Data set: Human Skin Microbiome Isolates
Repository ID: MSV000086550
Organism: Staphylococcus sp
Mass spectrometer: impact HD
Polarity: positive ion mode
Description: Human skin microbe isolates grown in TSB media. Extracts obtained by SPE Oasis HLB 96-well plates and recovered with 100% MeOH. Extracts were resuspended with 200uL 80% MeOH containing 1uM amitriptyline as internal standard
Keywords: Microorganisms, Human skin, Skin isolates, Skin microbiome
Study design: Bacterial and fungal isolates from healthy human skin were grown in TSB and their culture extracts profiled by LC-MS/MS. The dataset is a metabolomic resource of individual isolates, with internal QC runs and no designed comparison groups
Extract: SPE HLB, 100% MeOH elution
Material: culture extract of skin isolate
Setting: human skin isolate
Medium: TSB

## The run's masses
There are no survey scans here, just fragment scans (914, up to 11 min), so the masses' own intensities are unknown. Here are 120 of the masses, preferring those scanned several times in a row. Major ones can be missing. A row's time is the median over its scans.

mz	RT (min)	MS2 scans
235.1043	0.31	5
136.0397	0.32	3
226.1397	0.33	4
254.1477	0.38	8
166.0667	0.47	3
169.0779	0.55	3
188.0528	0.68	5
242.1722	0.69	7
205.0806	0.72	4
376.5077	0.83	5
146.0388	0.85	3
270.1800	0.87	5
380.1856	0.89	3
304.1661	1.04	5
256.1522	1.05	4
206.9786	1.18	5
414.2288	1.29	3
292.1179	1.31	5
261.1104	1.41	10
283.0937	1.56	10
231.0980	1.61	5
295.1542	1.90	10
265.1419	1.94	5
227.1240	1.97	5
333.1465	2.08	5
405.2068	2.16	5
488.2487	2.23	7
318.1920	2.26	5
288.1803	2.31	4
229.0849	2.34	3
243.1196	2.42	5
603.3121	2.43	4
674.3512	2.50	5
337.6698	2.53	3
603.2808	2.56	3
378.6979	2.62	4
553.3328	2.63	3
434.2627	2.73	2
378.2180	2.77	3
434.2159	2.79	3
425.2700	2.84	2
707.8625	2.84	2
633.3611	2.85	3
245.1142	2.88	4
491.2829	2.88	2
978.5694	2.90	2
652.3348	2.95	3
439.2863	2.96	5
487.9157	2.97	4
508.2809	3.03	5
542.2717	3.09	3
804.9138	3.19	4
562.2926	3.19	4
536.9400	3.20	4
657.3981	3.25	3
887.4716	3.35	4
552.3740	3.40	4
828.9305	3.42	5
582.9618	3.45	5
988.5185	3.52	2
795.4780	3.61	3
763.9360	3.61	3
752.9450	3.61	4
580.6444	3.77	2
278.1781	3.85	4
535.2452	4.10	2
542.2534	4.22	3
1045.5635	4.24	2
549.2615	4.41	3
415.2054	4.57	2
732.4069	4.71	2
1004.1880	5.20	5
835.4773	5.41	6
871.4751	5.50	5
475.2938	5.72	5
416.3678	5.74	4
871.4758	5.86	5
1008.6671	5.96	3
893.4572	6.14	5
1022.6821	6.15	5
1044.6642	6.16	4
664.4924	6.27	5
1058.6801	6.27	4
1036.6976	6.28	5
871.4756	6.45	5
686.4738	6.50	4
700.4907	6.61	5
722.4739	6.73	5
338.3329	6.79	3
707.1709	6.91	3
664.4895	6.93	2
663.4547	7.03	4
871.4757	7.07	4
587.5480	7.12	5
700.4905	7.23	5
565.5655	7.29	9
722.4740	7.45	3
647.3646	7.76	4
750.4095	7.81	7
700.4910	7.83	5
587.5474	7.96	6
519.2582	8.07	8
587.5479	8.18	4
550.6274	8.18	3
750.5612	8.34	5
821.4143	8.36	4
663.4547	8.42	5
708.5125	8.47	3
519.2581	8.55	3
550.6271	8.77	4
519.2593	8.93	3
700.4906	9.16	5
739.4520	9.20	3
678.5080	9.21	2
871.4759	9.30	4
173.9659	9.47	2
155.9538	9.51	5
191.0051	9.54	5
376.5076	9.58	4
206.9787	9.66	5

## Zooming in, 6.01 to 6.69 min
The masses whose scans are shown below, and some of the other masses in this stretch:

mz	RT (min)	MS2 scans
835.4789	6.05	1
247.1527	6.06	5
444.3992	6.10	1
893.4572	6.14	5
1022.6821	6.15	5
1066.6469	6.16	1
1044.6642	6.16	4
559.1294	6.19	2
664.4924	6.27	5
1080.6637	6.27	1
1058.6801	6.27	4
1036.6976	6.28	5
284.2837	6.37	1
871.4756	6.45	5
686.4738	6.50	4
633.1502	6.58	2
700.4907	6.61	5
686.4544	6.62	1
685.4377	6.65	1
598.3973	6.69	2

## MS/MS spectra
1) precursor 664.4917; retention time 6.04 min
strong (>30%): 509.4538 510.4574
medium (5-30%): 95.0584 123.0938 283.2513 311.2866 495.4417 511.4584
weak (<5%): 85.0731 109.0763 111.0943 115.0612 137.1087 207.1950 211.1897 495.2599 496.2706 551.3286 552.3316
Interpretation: The ion is C35H71NO8P+.

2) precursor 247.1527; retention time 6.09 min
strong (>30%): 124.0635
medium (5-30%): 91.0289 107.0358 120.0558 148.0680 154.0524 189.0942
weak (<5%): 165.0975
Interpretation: No annotation.

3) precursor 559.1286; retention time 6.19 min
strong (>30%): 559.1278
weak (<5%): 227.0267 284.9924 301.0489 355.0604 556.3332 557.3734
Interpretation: Best ion formula, uncertain: C26H25ClN6NaO3S+. This scan alone may not settle the call.
Structure candidates for C26H25ClN6O3S [M+Na]+, most likely first: N#CCCN(C1CCCC1)S(=O)(=O)c1ccc(Nc2ncc3c(n2)-c2ccc(Cl)cc2NC(=O)C3)cc1: 0.08; [C-]#[N+]CCN(C1CCCC1)S(=O)(=O)c1ccc(Nc2ncc3c(n2)-c2ccc(Cl)cc2NC(=O)C3)cc1: 0.03; something else: 0.89

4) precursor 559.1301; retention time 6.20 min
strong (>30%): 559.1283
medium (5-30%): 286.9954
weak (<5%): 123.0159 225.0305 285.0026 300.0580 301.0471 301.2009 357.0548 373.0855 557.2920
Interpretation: Best ion formula, uncertain: C26H25ClN6NaO3S+. This scan alone may not settle the call.
Assigned peaks: 123.0159 C3H4N2NaO2+; 559.1283 precursor
Structure candidates for C26H25ClN6O3S [M+Na]+, most likely first: N#CCCN(C1CCCC1)S(=O)(=O)c1ccc(Nc2ncc3c(n2)-c2ccc(Cl)cc2NC(=O)C3)cc1: 0.08; [C-]#[N+]CCN(C1CCCC1)S(=O)(=O)c1ccc(Nc2ncc3c(n2)-c2ccc(Cl)cc2NC(=O)C3)cc1: 0.03; something else: 0.89

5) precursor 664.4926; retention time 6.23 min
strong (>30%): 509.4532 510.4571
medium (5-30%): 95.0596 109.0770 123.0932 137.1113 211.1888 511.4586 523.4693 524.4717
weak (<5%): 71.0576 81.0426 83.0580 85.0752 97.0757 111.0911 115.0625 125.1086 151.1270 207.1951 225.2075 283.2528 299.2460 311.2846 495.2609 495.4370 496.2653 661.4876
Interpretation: The ion is C35H71NO8P+. This scan alone may not settle the call.

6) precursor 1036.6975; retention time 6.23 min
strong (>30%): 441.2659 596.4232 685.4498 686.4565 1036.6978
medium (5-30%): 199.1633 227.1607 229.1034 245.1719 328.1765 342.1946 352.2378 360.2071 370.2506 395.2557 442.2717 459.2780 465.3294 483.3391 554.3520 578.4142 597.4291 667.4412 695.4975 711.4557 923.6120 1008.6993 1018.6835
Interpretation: Losses from the precursor: H2O to 1018.6835, CO to 1008.6993.

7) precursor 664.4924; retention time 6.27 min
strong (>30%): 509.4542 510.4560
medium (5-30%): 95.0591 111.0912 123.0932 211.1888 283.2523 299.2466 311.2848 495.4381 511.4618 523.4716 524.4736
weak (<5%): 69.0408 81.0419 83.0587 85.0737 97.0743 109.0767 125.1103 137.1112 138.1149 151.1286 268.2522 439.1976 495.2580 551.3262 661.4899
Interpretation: The ion is C35H71NO8P+.

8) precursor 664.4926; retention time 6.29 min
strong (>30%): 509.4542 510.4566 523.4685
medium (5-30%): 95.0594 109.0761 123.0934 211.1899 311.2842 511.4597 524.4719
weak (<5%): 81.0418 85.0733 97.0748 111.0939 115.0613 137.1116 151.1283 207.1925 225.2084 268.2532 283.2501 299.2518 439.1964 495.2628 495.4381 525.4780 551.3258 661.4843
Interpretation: The ion is C35H71NO8P+.

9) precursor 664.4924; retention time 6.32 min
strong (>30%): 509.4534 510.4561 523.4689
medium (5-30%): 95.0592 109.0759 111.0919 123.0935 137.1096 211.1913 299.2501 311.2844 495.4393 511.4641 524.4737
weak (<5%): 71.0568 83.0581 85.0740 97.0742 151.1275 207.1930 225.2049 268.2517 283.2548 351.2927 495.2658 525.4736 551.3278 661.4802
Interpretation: [M+H]+ of PE 30:0, C35H70NO8P (rule-based lipid annotation).
Assigned peaks: 495.4393 C31H59O4+

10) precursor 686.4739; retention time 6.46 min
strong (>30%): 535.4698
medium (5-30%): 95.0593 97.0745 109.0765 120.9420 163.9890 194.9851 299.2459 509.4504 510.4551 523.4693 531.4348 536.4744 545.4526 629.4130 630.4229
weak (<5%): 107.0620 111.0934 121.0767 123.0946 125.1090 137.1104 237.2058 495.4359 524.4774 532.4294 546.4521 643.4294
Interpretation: Best ion formula, uncertain: C35H70NNaO8P+.
Assigned peaks: 523.4693 C31H64NaO4+; 535.4698 C32H64NaO4+; 545.4526 C33H62NaO4+; 643.4294 C33H65NaO8P+ (C2H5N lost)

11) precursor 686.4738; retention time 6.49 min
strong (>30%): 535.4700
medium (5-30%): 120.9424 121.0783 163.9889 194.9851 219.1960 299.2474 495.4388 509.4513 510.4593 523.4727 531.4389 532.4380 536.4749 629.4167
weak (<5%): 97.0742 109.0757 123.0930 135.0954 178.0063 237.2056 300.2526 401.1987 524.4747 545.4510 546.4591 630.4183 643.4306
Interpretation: Best ion formula, uncertain: C35H70NNaO8P+.
Assigned peaks: 219.1960 C12H27O3+; 495.4388 C29H60NaO4+; 523.4727 C33H63O4+; 531.4389 C32H60NaO4+; 535.4700 C32H64NaO4+; 629.4167 C32H63NaO8P+ (C3H7N lost)

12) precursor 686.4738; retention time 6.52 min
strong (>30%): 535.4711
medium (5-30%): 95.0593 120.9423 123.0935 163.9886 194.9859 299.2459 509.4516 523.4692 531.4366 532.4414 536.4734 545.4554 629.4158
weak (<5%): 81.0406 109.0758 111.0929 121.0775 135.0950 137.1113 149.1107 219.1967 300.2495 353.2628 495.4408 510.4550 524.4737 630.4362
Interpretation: Best ion formula, uncertain: C35H70NNaO8P+.
Assigned peaks: 495.4408 C31H59O4+; 523.4692 C31H64NaO4+; 531.4366 C32H60NaO4+; 545.4554 C33H62NaO4+; 629.4158 C32H63NaO8P+ (C3H7N lost)

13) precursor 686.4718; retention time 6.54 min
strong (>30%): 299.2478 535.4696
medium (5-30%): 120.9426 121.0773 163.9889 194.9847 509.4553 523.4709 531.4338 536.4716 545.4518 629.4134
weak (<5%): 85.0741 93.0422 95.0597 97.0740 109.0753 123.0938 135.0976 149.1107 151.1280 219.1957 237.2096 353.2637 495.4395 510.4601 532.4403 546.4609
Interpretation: Best ion formula, uncertain: C35H70NNaO8P+.
Assigned peaks: 535.4696 C32H64NaO4+; 629.4134 C32H63NaO8P+ (C3H7N lost)

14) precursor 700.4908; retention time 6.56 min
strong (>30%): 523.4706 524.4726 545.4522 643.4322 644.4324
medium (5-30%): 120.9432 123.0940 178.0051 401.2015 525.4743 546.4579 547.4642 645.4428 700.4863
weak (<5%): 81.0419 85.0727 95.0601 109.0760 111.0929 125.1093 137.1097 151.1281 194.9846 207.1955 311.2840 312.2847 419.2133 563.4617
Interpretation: Likely formula C36H72NO8P ([M+Na]+, ion C36H72NNaO8P+). Likely class: Glycerophospholipids.
Assigned peaks: 545.4522 C33H62NaO4+; 643.4322 C33H65NaO8P+ (C3H7N lost); 700.4863 precursor

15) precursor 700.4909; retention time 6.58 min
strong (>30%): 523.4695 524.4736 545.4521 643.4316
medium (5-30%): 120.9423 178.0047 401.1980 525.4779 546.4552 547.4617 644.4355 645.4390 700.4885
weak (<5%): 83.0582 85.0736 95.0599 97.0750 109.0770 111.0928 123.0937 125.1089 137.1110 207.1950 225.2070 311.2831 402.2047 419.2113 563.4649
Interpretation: Likely formula C36H72NO8P ([M+Na]+, ion C36H72NNaO8P+). Likely class: Glycerophospholipids.
Assigned peaks: 523.4695 C31H64NaO4+; 545.4521 C33H62NaO4+; 643.4316 C33H65NaO8P+ (C3H7N lost); 700.4885 precursor

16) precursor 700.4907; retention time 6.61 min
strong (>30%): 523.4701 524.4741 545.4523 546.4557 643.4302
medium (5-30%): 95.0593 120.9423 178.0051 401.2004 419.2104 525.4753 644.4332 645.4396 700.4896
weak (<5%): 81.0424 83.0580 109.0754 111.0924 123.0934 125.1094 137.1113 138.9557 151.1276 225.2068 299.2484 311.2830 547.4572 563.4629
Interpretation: Likely formula C36H72NO8P ([M+Na]+, ion C36H72NNaO8P+). Likely class: Glycerophospholipids.
Assigned peaks: 523.4701 C31H64NaO4+; 545.4523 C33H62NaO4+; 643.4302 C33H65NaO8P+ (C3H7N lost); 700.4896 precursor

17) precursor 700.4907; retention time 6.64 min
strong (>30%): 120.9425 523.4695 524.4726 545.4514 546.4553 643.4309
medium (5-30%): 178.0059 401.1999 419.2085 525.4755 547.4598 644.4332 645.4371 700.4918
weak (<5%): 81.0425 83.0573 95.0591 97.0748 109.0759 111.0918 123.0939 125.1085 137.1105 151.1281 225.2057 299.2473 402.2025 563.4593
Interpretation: Likely formula C36H72NO8P ([M+Na]+, ion C36H72NNaO8P+). Likely class: Glycerophospholipids.
Assigned peaks: 523.4695 C31H64NaO4+; 643.4309 C33H65NaO8P+ (C3H7N lost); 700.4918 precursor

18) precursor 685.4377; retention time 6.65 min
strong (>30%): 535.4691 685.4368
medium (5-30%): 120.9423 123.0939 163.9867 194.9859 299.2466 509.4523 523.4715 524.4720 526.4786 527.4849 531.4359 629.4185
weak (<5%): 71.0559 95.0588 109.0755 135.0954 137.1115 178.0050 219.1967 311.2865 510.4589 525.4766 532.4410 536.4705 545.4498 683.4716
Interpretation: Best ion formula, uncertain: C42H63NaO4P+. This scan alone may not settle the call.

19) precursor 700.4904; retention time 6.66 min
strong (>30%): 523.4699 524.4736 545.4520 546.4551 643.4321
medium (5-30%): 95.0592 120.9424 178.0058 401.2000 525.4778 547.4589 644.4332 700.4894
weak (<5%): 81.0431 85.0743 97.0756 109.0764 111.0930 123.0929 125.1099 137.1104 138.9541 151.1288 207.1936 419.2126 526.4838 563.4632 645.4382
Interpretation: Likely formula C36H72NO8P ([M+Na]+, ion C36H72NNaO8P+). Likely class: Glycerophospholipids.
Assigned peaks: 523.4699 C31H64NaO4+; 643.4321 C33H65NaO8P+ (C3H7N lost); 700.4894 precursor

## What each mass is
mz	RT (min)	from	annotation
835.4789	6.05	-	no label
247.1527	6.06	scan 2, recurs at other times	no label (perhaps background, or a peak's tail)
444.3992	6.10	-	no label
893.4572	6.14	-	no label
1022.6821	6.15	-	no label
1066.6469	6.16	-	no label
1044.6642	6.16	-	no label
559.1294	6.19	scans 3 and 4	tentatively C26H25ClN6NaO3S+
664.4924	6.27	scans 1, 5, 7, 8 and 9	PE 30:0, C35H70NO8P [M+H]+
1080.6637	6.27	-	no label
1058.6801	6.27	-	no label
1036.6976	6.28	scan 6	no label
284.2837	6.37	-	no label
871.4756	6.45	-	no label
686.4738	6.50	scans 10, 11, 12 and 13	tentatively C35H70NNaO8P+
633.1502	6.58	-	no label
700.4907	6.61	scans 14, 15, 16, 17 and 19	probably C36H72NO8P [M+Na]+
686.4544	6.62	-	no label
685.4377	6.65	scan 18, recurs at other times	tentatively C42H63NaO4P+ (perhaps background, or a peak's tail)
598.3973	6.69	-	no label